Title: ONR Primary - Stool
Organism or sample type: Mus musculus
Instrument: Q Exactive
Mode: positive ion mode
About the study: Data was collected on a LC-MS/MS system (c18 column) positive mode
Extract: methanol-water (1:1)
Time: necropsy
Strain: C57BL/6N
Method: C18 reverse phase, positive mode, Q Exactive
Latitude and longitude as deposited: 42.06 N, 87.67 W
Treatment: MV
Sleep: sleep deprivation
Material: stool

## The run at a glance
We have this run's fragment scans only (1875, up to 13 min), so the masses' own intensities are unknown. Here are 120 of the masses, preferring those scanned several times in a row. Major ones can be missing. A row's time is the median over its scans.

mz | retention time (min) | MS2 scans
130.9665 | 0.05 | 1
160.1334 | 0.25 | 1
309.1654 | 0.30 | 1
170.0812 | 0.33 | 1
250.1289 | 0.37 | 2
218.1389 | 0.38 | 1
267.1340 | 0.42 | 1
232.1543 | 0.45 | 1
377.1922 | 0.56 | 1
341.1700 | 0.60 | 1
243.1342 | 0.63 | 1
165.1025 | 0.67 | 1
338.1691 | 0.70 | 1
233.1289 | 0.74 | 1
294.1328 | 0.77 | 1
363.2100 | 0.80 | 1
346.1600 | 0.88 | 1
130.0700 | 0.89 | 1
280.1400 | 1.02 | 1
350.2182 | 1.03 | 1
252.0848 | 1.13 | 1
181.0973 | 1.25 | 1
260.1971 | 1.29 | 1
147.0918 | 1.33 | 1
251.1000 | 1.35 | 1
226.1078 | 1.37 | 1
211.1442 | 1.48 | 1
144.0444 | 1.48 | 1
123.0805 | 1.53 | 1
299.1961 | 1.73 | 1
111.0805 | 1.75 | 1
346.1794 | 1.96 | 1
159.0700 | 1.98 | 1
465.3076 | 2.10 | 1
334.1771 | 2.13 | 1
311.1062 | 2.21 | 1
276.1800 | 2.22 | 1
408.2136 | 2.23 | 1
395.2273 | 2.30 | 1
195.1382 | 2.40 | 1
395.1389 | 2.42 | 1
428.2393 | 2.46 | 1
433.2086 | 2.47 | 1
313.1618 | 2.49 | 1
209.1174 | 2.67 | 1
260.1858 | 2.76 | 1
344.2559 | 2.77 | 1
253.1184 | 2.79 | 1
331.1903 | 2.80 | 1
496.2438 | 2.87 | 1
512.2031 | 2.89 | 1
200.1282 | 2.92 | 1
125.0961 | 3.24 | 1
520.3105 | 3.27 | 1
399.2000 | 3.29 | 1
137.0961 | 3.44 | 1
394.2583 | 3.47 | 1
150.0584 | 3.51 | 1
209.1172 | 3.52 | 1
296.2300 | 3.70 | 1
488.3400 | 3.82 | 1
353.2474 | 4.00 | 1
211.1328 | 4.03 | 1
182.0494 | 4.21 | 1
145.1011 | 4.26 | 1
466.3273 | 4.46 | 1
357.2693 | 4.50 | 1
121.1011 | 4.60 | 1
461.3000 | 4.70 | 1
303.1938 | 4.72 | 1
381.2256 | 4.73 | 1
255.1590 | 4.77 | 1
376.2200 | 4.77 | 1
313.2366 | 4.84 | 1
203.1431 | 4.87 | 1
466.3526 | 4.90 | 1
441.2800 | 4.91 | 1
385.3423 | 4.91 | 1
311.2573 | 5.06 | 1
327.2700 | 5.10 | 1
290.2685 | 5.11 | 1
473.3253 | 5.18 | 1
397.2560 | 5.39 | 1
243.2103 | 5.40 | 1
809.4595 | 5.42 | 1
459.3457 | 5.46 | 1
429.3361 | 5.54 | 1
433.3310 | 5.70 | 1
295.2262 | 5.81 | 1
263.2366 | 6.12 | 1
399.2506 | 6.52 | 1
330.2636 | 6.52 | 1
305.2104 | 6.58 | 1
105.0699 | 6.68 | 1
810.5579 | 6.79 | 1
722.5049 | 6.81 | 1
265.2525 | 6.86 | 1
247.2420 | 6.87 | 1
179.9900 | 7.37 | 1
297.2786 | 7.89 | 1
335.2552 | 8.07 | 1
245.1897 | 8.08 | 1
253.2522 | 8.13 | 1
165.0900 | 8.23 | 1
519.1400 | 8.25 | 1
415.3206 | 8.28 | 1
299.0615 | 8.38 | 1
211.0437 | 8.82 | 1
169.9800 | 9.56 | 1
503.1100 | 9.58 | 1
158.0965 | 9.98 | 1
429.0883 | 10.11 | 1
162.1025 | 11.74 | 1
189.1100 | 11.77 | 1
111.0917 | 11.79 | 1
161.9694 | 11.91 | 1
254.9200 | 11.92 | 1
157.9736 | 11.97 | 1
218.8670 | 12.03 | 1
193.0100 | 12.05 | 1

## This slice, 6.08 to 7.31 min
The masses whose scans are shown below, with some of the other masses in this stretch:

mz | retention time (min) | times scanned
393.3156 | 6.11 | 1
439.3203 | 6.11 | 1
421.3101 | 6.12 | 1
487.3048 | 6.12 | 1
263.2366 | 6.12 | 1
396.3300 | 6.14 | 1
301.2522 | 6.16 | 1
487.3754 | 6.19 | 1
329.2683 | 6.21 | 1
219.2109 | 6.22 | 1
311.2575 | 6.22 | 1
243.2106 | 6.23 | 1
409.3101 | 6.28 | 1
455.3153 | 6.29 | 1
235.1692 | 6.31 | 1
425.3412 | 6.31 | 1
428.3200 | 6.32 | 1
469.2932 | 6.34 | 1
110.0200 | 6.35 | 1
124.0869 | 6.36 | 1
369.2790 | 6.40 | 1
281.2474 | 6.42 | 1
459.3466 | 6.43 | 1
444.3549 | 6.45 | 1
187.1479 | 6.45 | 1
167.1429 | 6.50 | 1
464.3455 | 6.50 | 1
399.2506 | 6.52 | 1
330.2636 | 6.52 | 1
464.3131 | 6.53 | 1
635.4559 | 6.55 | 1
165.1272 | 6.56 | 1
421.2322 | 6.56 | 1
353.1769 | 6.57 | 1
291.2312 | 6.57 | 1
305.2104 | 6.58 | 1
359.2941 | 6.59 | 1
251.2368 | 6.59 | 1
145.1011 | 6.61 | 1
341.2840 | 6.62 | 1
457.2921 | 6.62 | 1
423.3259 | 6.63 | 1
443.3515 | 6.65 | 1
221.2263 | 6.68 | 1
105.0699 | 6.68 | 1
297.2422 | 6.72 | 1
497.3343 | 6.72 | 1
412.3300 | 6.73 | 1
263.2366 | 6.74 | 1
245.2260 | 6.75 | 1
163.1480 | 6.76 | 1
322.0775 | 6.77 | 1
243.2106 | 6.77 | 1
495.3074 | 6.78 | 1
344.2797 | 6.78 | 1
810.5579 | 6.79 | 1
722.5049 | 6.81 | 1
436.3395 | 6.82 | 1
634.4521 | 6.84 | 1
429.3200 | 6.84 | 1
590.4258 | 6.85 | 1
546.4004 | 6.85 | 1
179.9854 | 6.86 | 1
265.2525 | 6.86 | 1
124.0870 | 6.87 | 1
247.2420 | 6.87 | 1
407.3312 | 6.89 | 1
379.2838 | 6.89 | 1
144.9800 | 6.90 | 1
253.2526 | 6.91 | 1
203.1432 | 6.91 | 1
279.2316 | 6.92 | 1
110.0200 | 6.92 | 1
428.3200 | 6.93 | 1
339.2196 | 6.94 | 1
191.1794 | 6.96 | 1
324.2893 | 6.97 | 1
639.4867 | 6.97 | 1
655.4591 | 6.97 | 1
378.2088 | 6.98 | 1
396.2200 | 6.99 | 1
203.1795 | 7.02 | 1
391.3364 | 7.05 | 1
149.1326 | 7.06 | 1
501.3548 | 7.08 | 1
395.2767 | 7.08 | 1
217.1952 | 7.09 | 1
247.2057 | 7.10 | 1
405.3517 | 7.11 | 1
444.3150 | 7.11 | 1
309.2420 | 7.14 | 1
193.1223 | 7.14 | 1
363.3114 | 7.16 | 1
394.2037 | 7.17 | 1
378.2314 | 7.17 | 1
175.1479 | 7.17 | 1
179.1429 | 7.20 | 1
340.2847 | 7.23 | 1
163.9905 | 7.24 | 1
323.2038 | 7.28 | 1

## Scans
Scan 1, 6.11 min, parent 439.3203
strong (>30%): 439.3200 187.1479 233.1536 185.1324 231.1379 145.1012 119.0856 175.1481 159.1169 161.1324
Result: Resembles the [M+H-H2O]+ spectrum of 3-Hydroxy-11-ursen-28,13-olide (CC1CCC23CCC4(C)C5(C)CCC6C(C)(C)C(O)CCC6(C)C5C=CC4(OC2=O)C3C1C, m/z 437.3414); the precursor differs by +O -CH2. That gives C29H43O3+. Treat the relationship as a lead only.
Assigned peaks:
- 119.0856 C9H11+
- 145.1012 C11H13+
- 159.1169 C12H15+
- 161.1324 C12H17+
- 175.1481 C13H19+
- 185.1324 C14H17+
- 187.1479 C14H19+
- 231.1379 C15H19O2+
- 439.3200 precursor

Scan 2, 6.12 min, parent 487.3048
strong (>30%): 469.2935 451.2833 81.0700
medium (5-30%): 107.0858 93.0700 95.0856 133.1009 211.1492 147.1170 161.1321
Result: Ion formula C29H43O6+; adduct and structure open. Confidence 0.98. Likely class: Steroids and steroid derivatives.
Assigned peaks:
- 81.0700 C6H9+
- 93.0700 C7H9+
- 95.0856 C7H11+
- 107.0858 C8H11+
- 133.1009 C10H13+
- 147.1170 C11H15+
- 161.1321 C12H17+
- 211.1492 C16H19+
- 451.2833 C29H39O4+ (loss of 2 H2O)
- 469.2935 C29H41O5+ (loss of H2O)

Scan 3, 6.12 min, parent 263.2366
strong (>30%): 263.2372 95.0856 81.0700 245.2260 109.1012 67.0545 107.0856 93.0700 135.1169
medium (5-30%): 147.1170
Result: Ion formula C18H31O+; adduct and structure open. Confidence 1.00. Likely class: Fatty Acyls.
Assigned peaks:
- 67.0545 C5H7+
- 81.0700 C6H9+
- 93.0700 C7H9+
- 95.0856 C7H11+
- 107.0856 C8H11+
- 109.1012 C8H13+
- 135.1169 C10H15+
- 147.1170 C11H15+
- 245.2260 C18H29+ (loss of H2O)
- 263.2372 precursor

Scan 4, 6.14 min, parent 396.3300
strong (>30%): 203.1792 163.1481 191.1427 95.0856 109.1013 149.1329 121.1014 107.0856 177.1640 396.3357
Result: Level 4: C24H45NOS | [M+H]+.
Assigned peaks:
- 95.0856 C7H11+
- 107.0856 C8H11+
- 109.1013 C8H13+
- 121.1014 C9H13+
- 149.1329 C11H17+
- 163.1481 C12H19+
- 177.1640 C13H21+
- 191.1427 C13H19O+
- 203.1792 C15H23+

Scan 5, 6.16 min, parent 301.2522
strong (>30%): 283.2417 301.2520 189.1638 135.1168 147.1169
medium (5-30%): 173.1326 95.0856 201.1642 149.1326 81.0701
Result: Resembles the [M+H-H2O]+ spectrum of Androsterone (CC12CCC3C(CCC4CC(O)CCC43C)C1CCC2=O, m/z 273.2213); the precursor differs by +C2H4. That gives C21H33O+. The link is tentative.
Assigned peaks:
- 81.0701 C6H9+
- 95.0856 C7H11+
- 135.1168 C10H15+
- 147.1169 C11H15+
- 149.1326 C11H17+
- 173.1326 C13H17+
- 189.1638 C14H21+
- 201.1642 C15H21+
- 283.2417 C21H31+ (loss of H2O)
- 301.2520 precursor

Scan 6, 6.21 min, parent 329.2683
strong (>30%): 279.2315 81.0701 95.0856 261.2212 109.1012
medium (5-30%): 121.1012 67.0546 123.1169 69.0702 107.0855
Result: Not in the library, but it fragments like FA 18:1;O2 offset by +14.0157 = +CH2. Likely C19H36O4, observed as [M+H]+. The link is tentative.
Assigned peaks:
- 67.0546 C5H7+
- 69.0702 C5H9+
- 81.0701 C6H9+
- 95.0856 C7H11+
- 107.0855 C8H11+
- 109.1012 C8H13+
- 121.1012 C9H13+
- 123.1169 C9H15+
- 261.2212 C18H29O+
- 279.2315 C18H31O2+

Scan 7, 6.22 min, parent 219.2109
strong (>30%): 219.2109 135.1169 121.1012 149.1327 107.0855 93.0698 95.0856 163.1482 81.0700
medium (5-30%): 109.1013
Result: Ion formula C16H27+; adduct and structure open. Confidence 1.00.
Assigned peaks:
- 81.0700 C6H9+
- 93.0698 C7H9+
- 95.0856 C7H11+
- 107.0855 C8H11+
- 109.1013 C8H13+
- 121.1012 C9H13+ (loss of C7H14)
- 135.1169 C10H15+ (loss of C6H12)
- 149.1327 C11H17+ (loss of C5H10)
- 163.1482 C12H19+ (loss of C4H8)
- 219.2109 precursor

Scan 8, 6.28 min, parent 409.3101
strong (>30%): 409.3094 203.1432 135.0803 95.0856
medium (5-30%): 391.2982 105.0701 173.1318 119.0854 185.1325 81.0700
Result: Tentative composition C28H41O2+. Confidence 0.70.
Assigned peaks:
- 81.0700 C6H9+
- 95.0856 C7H11+
- 105.0701 C8H9+
- 119.0854 C9H11+
- 135.0803 C9H11O+
- 173.1318 C13H17+
- 185.1325 C14H17+
- 203.1432 C14H19O+
- 391.2982 C28H39O+ (loss of H2O)
- 409.3094 precursor

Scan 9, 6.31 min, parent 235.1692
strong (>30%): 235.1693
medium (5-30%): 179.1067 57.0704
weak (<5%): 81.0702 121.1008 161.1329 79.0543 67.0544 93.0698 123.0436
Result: Ion formula C15H23O2+; adduct and structure open. Confidence 1.00.
Assigned peaks:
- 57.0704 C4H9+
- 67.0544 C5H7+
- 79.0543 C6H7+
- 81.0702 C6H9+
- 93.0698 C7H9+
- 121.1008 C9H13+
- 123.0436 C7H7O2+
- 161.1329 C12H17+ (loss of C3H6O2)
- 179.1067 C11H15O2+ (loss of C4H8)
- 235.1693 precursor

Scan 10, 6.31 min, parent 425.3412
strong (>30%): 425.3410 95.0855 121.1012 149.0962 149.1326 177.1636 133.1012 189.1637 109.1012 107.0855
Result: Ion formula C29H45O2+; adduct and structure open. Confidence 1.00.
Assigned peaks:
- 95.0855 C7H11+
- 107.0855 C8H11+
- 109.1012 C8H13+
- 121.1012 C9H13+
- 133.1012 C10H13+
- 149.0962 C10H13O+
- 149.1326 C11H17+
- 177.1636 C13H21+
- 189.1637 C14H21+
- 425.3410 precursor

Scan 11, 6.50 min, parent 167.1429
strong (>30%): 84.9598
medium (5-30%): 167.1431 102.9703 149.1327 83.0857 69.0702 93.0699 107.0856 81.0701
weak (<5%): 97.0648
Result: Ion formula C11H19O+; adduct and structure open. Much of the strong signal is not assigned to this ion.

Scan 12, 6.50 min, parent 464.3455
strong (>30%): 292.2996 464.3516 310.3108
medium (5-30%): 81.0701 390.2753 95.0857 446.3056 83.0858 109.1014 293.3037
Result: Small ions: 109.1014 C8H13+, 95.0857 C7H11+, 83.0858 C6H11+, 81.0701 C6H9+. Formula: undetermined. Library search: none.

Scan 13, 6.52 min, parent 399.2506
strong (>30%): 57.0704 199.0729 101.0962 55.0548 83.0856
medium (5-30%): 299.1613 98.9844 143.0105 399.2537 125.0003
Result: C18H39O7P, seen as [M+H]+; assigned to Tri(butoxyethyl)phosphate, CCCCOCCOP(=O)(OCCOCCCC)OCCOCCCC. Confidence 0.97. Likely class: Organic phosphoric acids and derivatives.
Assigned peaks:
- 55.0548 C4H7+
- 57.0704 C4H9+ (piece *CCCC)
- 83.0856 C6H11+
- 98.9844 H4O4P+
- 101.0962 C6H13O+ (piece *CCOCCCC)
- 125.0003 C2H6O4P+
- 143.0105 C2H8O5P+
- 199.0729 C6H16O5P+
- 299.1613 C12H28O6P+ (piece *OP(=O)(OCCOCCCC)OCCOCCCC)
- 399.2537 precursor
Structure candidates for C18H39O7P [M+H]+, most likely first:
- 97% Tri(butoxyethyl)phosphate, CCCCOCCOP(=O)(OCCOCCCC)OCCOCCCC
- 3% something else

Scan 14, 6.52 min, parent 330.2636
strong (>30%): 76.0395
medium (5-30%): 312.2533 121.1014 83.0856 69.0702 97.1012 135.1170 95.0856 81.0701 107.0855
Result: Neutral formula C18H35NO4 ([M+H]+); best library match 3-hydroxyhexadecanoyl glycine, SMILES CCCCCCCCCCCCCC(O)CC(=O)NCC(=O)O. Chain, branch and double-bond positions are not determined. Belongs to Organic acids and derivatives > Carboxylic acids and derivatives.
Assigned peaks:
- 69.0702 C5H9+
- 76.0395 C2H6NO2+
- 81.0701 C6H9+
- 83.0856 C6H11+
- 95.0856 C7H11+
- 97.1012 C7H13+
- 107.0855 C8H11+
- 121.1014 C9H13+
- 135.1170 C10H15+
- 312.2533 C18H34NO3+ (loss of H2O)

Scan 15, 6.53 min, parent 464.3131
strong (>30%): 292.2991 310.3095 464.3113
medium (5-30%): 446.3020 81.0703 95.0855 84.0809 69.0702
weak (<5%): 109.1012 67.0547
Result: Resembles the [M+H]+ spectrum of LPE O-16:1 (m/z 438.2979); the precursor differs by +C2H2. Likely C23H46NO6P, observed as [M+H]+. Most simply C2H2 more (two carbons and a double bond), position undetermined. The formula is firmer than the structure.
Assigned peaks:
- 81.0703 C6H9+
- 84.0809 C5H10N+
- 95.0855 C7H11+
- 109.1012 C8H13+
- 292.2991 C20H38N+
- 310.3095 C20H40NO+
- 446.3020 C23H45NO5P+ (loss of H2O)
- 464.3113 precursor

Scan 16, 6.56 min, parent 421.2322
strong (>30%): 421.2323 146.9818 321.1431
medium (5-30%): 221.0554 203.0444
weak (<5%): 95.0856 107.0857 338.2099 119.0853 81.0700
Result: Comes out with scan 13, and together they fit one molecule, C18H39O7P, as [M+H]+ there and [M+Na]+ here. So this ion is probably C18H39NaO7P+.
Assigned peaks:
- 81.0700 C6H9+
- 95.0856 C7H11+
- 107.0857 C8H11+
- 119.0853 C9H11+
- 146.9818 C2H5NaO4P+
- 203.0444 C6H13NaO4P+
- 221.0554 C6H15NaO5P+
- 321.1431 C12H27NaO6P+
- 421.2323 precursor
Structure candidates for C18H39O7P [M+Na]+, most likely first:
- 17% Tri(butoxyethyl)phosphate, CCCCOCCOP(=O)(OCCOCCCC)OCCOCCCC
- 83% something else

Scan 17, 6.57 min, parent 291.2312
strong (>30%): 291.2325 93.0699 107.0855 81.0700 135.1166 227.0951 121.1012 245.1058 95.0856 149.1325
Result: Ion formula C19H31O2+; adduct and structure open. Confidence 1.00. Likely class: Fatty Acyls.
Assigned peaks:
- 81.0700 C6H9+
- 93.0699 C7H9+
- 95.0856 C7H11+
- 107.0855 C8H11+
- 121.1012 C9H13+
- 135.1166 C10H15+
- 149.1325 C11H17+
- 291.2325 precursor

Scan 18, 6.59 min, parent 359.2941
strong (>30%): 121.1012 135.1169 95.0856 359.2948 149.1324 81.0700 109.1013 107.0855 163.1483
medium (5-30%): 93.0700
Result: Level 2: Lithocholic acid | C24H40O3 | [M+H-H2O]+ | CC(CCC(=O)O)C1CCC2C3CCC4CC(O)CCC4(C)C3CCC12C. Compound class: Lipids and lipid-like molecules / Steroids and steroid derivatives.
Assigned peaks:
- 81.0700 C6H9+
- 93.0700 C7H9+
- 95.0856 C7H11+
- 107.0855 C8H11+
- 109.1013 C8H13+
- 121.1012 C9H13+
- 135.1169 C10H15+
- 149.1324 C11H17+
- 163.1483 C12H19+
- 359.2948 precursor

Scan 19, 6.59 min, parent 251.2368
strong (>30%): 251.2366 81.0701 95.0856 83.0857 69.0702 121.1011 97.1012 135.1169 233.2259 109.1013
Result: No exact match. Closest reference: FA 18:1 ([M+H-H2O]+ 265.2526), shifted by -14.0157 (-CH2). Ion formula C17H31O+.
Assigned peaks:
- 69.0702 C5H9+
- 81.0701 C6H9+
- 83.0857 C6H11+
- 95.0856 C7H11+
- 97.1012 C7H13+
- 109.1013 C8H13+
- 121.1011 C9H13+
- 135.1169 C10H15+
- 233.2259 C17H29+ (loss of H2O)
- 251.2366 precursor

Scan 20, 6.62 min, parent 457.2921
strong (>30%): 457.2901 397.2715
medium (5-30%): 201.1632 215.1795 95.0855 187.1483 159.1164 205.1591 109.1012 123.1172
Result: Tentative composition C26H42NaO5+. Confidence 0.70.
Assigned peaks:
- 95.0855 C7H11+
- 109.1012 C8H13+
- 123.1172 C9H15+
- 159.1164 C12H15+
- 187.1483 C14H19+
- 201.1632 C15H21+
- 205.1591 C14H21O+
- 215.1795 C16H23+
- 397.2715 C24H38NaO3+ (loss of C2H4O2)
- 457.2901 precursor

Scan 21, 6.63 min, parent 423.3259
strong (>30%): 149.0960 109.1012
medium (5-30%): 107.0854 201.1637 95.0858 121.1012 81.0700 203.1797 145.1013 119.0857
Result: Tentative composition C29H43O2+. Confidence 0.78.
Assigned peaks:
- 81.0700 C6H9+
- 95.0858 C7H11+
- 107.0854 C8H11+
- 109.1012 C8H13+
- 119.0857 C9H11+
- 121.1012 C9H13+
- 145.1013 C11H13+
- 149.0960 C10H13O+
- 201.1637 C15H21+
- 203.1797 C15H23+

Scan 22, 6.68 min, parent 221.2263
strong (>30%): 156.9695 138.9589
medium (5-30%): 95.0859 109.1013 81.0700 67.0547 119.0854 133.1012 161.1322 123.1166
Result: Ion formula C16H29+; adduct and structure open. A better scan would help confirm this. Much of the strong signal is not assigned to this ion.

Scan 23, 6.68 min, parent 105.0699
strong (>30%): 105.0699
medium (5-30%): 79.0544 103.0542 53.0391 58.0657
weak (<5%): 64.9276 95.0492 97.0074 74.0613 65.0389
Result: Ion formula C8H9+; adduct and structure open. Confidence 1.00.
Assigned peaks:
- 53.0391 C4H5+ (loss of C4H4)
- 65.0389 C5H5+ (loss of C3H4)
- 79.0544 C6H7+ (loss of C2H2)
- 105.0699 precursor

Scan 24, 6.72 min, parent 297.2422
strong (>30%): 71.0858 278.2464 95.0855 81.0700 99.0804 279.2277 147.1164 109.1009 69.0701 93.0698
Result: Ion formula C18H33O3+; adduct and structure open. Confidence 1.00.
Assigned peaks:
- 69.0701 C5H9+
- 71.0858 C5H11+
- 81.0700 C6H9+
- 93.0698 C7H9+
- 95.0855 C7H11+
- 99.0804 C6H11O+
- 109.1009 C8H13+
- 147.1164 C11H15+

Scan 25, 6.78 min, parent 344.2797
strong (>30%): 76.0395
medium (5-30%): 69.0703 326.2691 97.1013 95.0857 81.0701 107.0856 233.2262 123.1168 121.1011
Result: Ion formula C19H38NO4+; adduct and structure open. Confidence 1.00. Likely class: Carboxylic acids and derivatives.
Assigned peaks:
- 69.0703 C5H9+
- 76.0395 C2H6NO2+
- 81.0701 C6H9+
- 95.0857 C7H11+
- 97.1013 C7H13+
- 107.0856 C8H11+
- 121.1011 C9H13+
- 123.1168 C9H15+
- 233.2262 C17H29+
- 326.2691 C19H36NO3+ (loss of H2O)

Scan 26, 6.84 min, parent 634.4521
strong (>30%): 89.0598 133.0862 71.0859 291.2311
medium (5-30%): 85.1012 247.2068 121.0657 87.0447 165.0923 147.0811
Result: Nonoxynol-9, C33H60O10, [M+NH4]+, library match (level 2). SMILES CCCCCCCCCc1ccc(OCCOCCOCCOCCOCCOCCOCCOCCOCCO)cc1. Compound class: Phenol ethers.
Assigned peaks:
- 71.0859 C5H11+ (piece *CCCCC)
- 85.1012 C6H13+ (piece *CCCCCC)
- 87.0447 C4H7O2+
- 89.0598 C4H9O2+ (piece *CCOCCO)
- 121.0657 C8H9O+
- 133.0862 C6H13O3+ (piece *CCOCCOCCO)
- 147.0811 C10H11O+
- 247.2068 C17H27O+ (piece *CCOc1ccc(CCCCCCCCC)cc1)
- 291.2311 C19H31O2+ (piece *CCOCCOc1ccc(CCCCCCCCC)cc1)

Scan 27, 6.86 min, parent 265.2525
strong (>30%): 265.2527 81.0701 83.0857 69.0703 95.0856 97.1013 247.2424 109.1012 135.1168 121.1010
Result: FA 18:1, C18H34O2, [M+H-H2O]+ (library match). Class: fatty acid.
Assigned peaks:
- 69.0703 C5H9+
- 81.0701 C6H9+
- 83.0857 C6H11+
- 95.0856 C7H11+
- 97.1013 C7H13+
- 109.1012 C8H13+
- 121.1010 C9H13+
- 135.1168 C10H15+
- 247.2424 C18H31+ (loss of H2O)
- 265.2527 precursor

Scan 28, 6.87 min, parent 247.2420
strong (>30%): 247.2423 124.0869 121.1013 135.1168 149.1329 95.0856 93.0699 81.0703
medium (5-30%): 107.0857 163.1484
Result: Elutes with scan 27, and together they fit one molecule, C18H34O2, as [M+H-H2O]+ there and [M+H-2H2O]+ here. So this ion is probably C18H31+.
Assigned peaks:
- 81.0703 C6H9+
- 93.0699 C7H9+
- 95.0856 C7H11+
- 107.0857 C8H11+
- 121.1013 C9H13+
- 135.1168 C10H15+
- 149.1329 C11H17+ (loss of C7H14)
- 163.1484 C12H19+ (loss of C6H12)
- 247.2423 precursor

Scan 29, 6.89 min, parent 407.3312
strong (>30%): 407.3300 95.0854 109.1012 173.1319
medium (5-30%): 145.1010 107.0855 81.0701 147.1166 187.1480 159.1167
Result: Ion formula C29H43O+; adduct and structure open. Confidence 0.99.
Assigned peaks:
- 81.0701 C6H9+
- 95.0854 C7H11+
- 107.0855 C8H11+
- 109.1012 C8H13+
- 145.1010 C11H13+
- 147.1166 C11H15+
- 159.1167 C12H15+
- 173.1319 C13H17+
- 187.1480 C14H19+
- 407.3300 precursor

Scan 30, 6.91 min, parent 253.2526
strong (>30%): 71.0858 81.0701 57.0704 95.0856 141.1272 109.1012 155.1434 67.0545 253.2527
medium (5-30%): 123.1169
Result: Ion formula C17H33O+; adduct and structure open. Confidence 1.00. Likely class: Fatty Acyls.
Assigned peaks:
- 57.0704 C4H9+
- 67.0545 C5H7+
- 71.0858 C5H11+
- 81.0701 C6H9+
- 95.0856 C7H11+
- 109.1012 C8H13+
- 123.1169 C9H15+
- 141.1272 C9H17O+
- 155.1434 C10H19O+ (loss of C7H14)
- 253.2527 precursor

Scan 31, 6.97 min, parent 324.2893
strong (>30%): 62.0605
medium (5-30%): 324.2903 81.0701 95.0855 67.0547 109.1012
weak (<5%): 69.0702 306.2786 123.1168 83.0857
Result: [M+H]+ of NAE 18:2, C20H37NO2. Confidence 0.94.
Assigned peaks:
- 62.0605 C2H8NO+
- 67.0547 C5H7+
- 69.0702 C5H9+
- 81.0701 C6H9+
- 95.0855 C7H11+
- 109.1012 C8H13+
- 324.2903 precursor

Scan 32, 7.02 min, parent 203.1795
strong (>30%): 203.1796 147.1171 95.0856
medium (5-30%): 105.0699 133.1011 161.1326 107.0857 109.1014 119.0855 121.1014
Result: Ion formula C15H23+; adduct and structure open. Confidence 1.00.
Assigned peaks:
- 95.0856 C7H11+
- 105.0699 C8H9+ (loss of C7H14)
- 107.0857 C8H11+ (loss of C7H12)
- 109.1014 C8H13+ (loss of C7H10)
- 119.0855 C9H11+ (loss of C6H12)
- 121.1014 C9H13+ (loss of C6H10)
- 133.1011 C10H13+ (loss of C5H10)
- 147.1171 C11H15+ (loss of C4H8)
- 161.1326 C12H17+ (loss of C3H6)
- 203.1796 precursor

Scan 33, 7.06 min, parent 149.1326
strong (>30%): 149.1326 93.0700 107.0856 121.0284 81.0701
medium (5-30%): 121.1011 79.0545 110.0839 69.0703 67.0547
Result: Ion formula C11H17+; adduct and structure open. Confidence 1.00.
Assigned peaks:
- 67.0547 C5H7+ (loss of C6H10)
- 69.0703 C5H9+ (loss of C6H8)
- 79.0545 C6H7+ (loss of C5H10)
- 81.0701 C6H9+ (loss of C5H8)
- 93.0700 C7H9+ (loss of C4H8)
- 107.0856 C8H11+ (loss of C3H6)
- 121.1011 C9H13+ (loss of C2H4)
- 149.1326 precursor

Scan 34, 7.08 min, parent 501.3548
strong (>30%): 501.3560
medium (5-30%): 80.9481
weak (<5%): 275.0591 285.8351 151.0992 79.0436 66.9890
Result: Tentative composition C29H50NaO5+. Another ion of the same compound would help confirm this.

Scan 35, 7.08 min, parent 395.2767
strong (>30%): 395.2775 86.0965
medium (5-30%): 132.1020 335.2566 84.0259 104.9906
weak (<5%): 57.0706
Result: Mass differences fit C2H4O2 to 335.2566. Small ions: 132.1020 C6H14NO2+, 86.0965 C5H12N+, 57.0706 C4H9+. Commonly read as 86.0965 (leucine or isoleucine immonium), though other structures fit. Formula: undetermined. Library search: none.

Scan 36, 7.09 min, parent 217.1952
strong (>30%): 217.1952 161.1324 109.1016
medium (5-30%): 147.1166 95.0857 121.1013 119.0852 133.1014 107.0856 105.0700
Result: Ion formula C16H25+; adduct and structure open. Confidence 1.00.
Assigned peaks:
- 95.0857 C7H11+
- 105.0700 C8H9+
- 107.0856 C8H11+
- 109.1016 C8H13+
- 119.0852 C9H11+ (loss of C7H14)
- 121.1013 C9H13+ (loss of C7H12)
- 133.1014 C10H13+ (loss of C6H12)
- 147.1166 C11H15+ (loss of C5H10)
- 161.1324 C12H17+ (loss of C4H8)
- 217.1952 precursor

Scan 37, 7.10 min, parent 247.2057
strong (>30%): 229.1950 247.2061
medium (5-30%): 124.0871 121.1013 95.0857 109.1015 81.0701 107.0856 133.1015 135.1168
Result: Ion formula C17H27O+; adduct and structure open. Confidence 1.00.
Assigned peaks:
- 81.0701 C6H9+
- 95.0857 C7H11+
- 107.0856 C8H11+
- 109.1015 C8H13+
- 121.1013 C9H13+
- 133.1015 C10H13+
- 135.1168 C10H15+
- 229.1950 C17H25+ (loss of H2O)
- 247.2061 precursor
Structure candidates for C17H26O [M+H]+, most likely first:
- 13% CC(=O)CC1(C)C2CC3(CC=C2C)C(C)CCC13
- 3% CCC=CCC=CCC=CCC=CCCC(C)=O (in silico)
- 84% something else

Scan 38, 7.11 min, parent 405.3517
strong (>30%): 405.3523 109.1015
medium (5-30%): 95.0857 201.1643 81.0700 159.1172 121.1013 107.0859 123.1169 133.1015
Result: Ion formula C30H45+; adduct and structure open. Confidence 0.98.
Assigned peaks:
- 81.0700 C6H9+
- 95.0857 C7H11+
- 107.0859 C8H11+
- 109.1015 C8H13+
- 121.1013 C9H13+
- 123.1169 C9H15+
- 133.1015 C10H13+
- 159.1172 C12H15+
- 201.1643 C15H21+
- 405.3523 precursor

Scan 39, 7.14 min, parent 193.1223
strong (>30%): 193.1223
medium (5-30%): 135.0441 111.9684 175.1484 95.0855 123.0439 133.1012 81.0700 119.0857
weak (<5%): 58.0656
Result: Ion C12H17O2+, likely [M+H]+ of C12H16O2; structure open. Confidence 0.86.
Assigned peaks:
- 81.0700 C6H9+
- 95.0855 C7H11+ (loss of C5H6O2)
- 119.0857 C9H11+ (loss of C3H6O2)
- 123.0439 C7H7O2+ (loss of C5H10)
- 133.1012 C10H13+ (loss of C2H4O2)
- 135.0441 C8H7O2+ (loss of C4H10)
- 193.1223 precursor

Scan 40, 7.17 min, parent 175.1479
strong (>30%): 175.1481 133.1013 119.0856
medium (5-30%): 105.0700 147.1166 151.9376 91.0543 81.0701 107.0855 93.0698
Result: Ion formula C13H19+; adduct and structure open. Confidence 1.00.
Assigned peaks:
- 81.0701 C6H9+ (loss of C7H10)
- 91.0543 C7H7+ (loss of C6H12)
- 93.0698 C7H9+ (loss of C6H10)
- 105.0700 C8H9+ (loss of C5H10)
- 107.0855 C8H11+ (loss of C5H8)
- 119.0856 C9H11+ (loss of C4H8)
- 133.1013 C10H13+ (loss of C3H6)
- 147.1166 C11H15+ (loss of C2H4)
- 175.1481 precursor

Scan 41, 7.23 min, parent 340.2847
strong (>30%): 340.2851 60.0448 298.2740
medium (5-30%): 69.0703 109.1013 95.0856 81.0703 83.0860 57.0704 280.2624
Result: Ion formula C20H38NO3+; adduct and structure open. Confidence 1.00.
Assigned peaks:
- 57.0704 C4H9+
- 60.0448 C2H6NO+
- 69.0703 C5H9+
- 81.0703 C6H9+
- 83.0860 C6H11+
- 95.0856 C7H11+
- 109.1013 C8H13+
- 280.2624 C18H34NO+ (loss of C2H4O2)
- 298.2740 C18H36NO2+ (loss of C2H2O)
- 340.2851 precursor

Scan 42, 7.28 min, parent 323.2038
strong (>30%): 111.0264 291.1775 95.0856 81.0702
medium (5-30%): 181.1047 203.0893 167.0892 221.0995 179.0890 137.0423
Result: Tentative composition C19H31O2S+. Confidence 0.53.
Assigned peaks:
- 81.0702 C6H9+
- 95.0856 C7H11+
- 111.0264 C6H7S+
- 137.0423 C8H9S+
- 167.0892 C10H15S+
- 179.0890 C11H15S+
- 181.1047 C11H17S+
- 221.0995 C13H17OS+
- 291.1775 C18H27OS+ (loss of CH4O)

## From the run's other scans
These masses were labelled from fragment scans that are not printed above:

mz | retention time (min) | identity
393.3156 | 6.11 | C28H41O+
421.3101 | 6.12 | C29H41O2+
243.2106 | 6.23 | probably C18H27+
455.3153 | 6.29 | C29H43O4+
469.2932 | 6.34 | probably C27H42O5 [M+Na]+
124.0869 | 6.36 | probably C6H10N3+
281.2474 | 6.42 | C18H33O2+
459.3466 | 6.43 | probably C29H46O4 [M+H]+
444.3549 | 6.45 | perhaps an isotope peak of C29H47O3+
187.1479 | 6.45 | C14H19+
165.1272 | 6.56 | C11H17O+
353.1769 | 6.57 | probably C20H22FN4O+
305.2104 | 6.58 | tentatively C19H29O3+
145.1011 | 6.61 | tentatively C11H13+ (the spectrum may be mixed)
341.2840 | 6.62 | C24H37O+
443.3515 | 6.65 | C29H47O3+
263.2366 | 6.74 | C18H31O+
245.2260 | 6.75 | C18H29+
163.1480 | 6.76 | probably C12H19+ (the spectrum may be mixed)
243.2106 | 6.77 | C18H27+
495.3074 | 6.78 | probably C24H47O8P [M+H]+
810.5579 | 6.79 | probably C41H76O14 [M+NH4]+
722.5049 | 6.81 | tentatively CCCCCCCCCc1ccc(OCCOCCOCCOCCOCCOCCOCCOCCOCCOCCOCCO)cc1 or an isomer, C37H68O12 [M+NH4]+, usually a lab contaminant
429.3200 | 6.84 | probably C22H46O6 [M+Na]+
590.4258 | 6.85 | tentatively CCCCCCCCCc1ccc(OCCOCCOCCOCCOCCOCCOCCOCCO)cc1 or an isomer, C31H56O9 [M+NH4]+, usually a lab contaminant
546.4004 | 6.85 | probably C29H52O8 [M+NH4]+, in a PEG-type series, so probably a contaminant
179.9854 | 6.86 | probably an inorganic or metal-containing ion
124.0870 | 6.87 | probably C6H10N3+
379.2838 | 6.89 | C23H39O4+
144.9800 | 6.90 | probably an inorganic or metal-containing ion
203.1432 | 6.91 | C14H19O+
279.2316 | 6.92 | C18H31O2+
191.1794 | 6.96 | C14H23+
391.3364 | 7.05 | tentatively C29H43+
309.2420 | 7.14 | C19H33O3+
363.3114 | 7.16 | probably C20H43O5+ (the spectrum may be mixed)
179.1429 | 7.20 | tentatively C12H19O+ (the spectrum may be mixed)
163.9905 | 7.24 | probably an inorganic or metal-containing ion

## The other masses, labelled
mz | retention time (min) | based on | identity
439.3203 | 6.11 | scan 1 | C29H43O3+
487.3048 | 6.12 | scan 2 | C29H43O6+
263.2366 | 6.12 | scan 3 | C18H31O+
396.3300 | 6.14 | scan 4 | probably C24H45NOS [M+H]+
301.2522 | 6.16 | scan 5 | C21H33O+
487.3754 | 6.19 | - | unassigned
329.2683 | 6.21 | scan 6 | probably C19H36O4 [M+H]+
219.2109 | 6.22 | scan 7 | C16H27+
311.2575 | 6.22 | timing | probably [M+H-H2O]+ of the molecule that gives 329.2683 (C19H36O4)
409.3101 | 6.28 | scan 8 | tentatively C28H41O2+
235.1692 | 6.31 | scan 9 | C15H23O2+
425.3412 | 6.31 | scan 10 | C29H45O2+
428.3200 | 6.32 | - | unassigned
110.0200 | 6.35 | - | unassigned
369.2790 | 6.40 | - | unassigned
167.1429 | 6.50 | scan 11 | probably C11H19O+ (the spectrum may be mixed)
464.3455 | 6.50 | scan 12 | unassigned
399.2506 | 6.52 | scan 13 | Tri(butoxyethyl)phosphate, C18H39O7P [M+H]+, usually a lab contaminant
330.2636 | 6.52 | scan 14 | putatively 3-hydroxyhexadecanoyl glycine or an isomer, C18H35NO4 [M+H]+
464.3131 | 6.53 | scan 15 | probably C23H46NO6P [M+H]+
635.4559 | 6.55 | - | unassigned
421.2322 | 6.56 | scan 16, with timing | probably [M+Na]+ of the molecule that gives 399.2506 (Tri(butoxyethyl)phosphate), usually a lab contaminant
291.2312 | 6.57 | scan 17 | C19H31O2+
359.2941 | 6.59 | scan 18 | putatively Lithocholic acid, C24H40O3 [M+H-H2O]+
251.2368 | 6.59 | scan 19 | C17H31O+
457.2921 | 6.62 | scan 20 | tentatively C26H42NaO5+
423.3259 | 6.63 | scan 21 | tentatively C29H43O2+
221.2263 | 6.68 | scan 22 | probably C16H29+ (the spectrum may be mixed)
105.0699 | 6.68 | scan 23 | C8H9+
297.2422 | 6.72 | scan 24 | C18H33O3+
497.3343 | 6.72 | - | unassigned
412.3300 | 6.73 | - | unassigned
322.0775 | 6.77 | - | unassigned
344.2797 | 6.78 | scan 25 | C19H38NO4+
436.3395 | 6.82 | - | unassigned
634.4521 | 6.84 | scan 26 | putatively Nonoxynol-9, C33H60O10 [M+NH4]+, usually a lab contaminant
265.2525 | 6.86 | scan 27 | putatively FA 18:1, C18H34O2 [M+H-H2O]+
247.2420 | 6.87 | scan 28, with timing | probably [M+H-2H2O]+ of the molecule that gives 265.2525 (putatively FA 18:1)
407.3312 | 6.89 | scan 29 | C29H43O+
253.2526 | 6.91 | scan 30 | C17H33O+
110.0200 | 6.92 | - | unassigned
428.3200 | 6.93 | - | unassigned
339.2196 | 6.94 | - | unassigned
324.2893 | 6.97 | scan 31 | NAE 18:2, C20H37NO2 [M+H]+
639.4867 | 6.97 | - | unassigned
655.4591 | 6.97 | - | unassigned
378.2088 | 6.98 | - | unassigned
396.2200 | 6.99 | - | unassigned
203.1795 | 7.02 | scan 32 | C15H23+
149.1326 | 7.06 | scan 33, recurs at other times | C11H17+ (perhaps background, or a peak's tail)
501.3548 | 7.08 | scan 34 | tentatively C29H50NaO5+
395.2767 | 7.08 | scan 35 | unassigned
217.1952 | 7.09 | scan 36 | C16H25+
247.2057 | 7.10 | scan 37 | C17H27O+
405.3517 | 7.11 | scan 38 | C30H45+
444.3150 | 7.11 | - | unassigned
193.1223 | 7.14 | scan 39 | probably C12H16O2 [M+H]+
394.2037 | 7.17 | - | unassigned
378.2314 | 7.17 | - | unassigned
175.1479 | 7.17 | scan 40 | C13H19+
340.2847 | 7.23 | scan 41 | C20H38NO3+
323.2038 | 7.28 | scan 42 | tentatively C19H31O2S+

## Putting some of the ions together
- At 6.21 min, 2 masses probably come from one molecule, C19H36O4: 329.2683 [M+H]+ and 311.2575 [M+H-H2O]+.
- At 6.52 min, 2 masses probably come from one molecule, Tri(butoxyethyl)phosphate (C18H39O7P), usually a lab contaminant: 399.2506 [M+H]+ and 421.2322 [M+Na]+.
- At 6.86 min, 2 masses probably come from one molecule, putatively FA 18:1 (C18H34O2): 265.2525 [M+H-H2O]+ and 247.2420 [M+H-2H2O]+.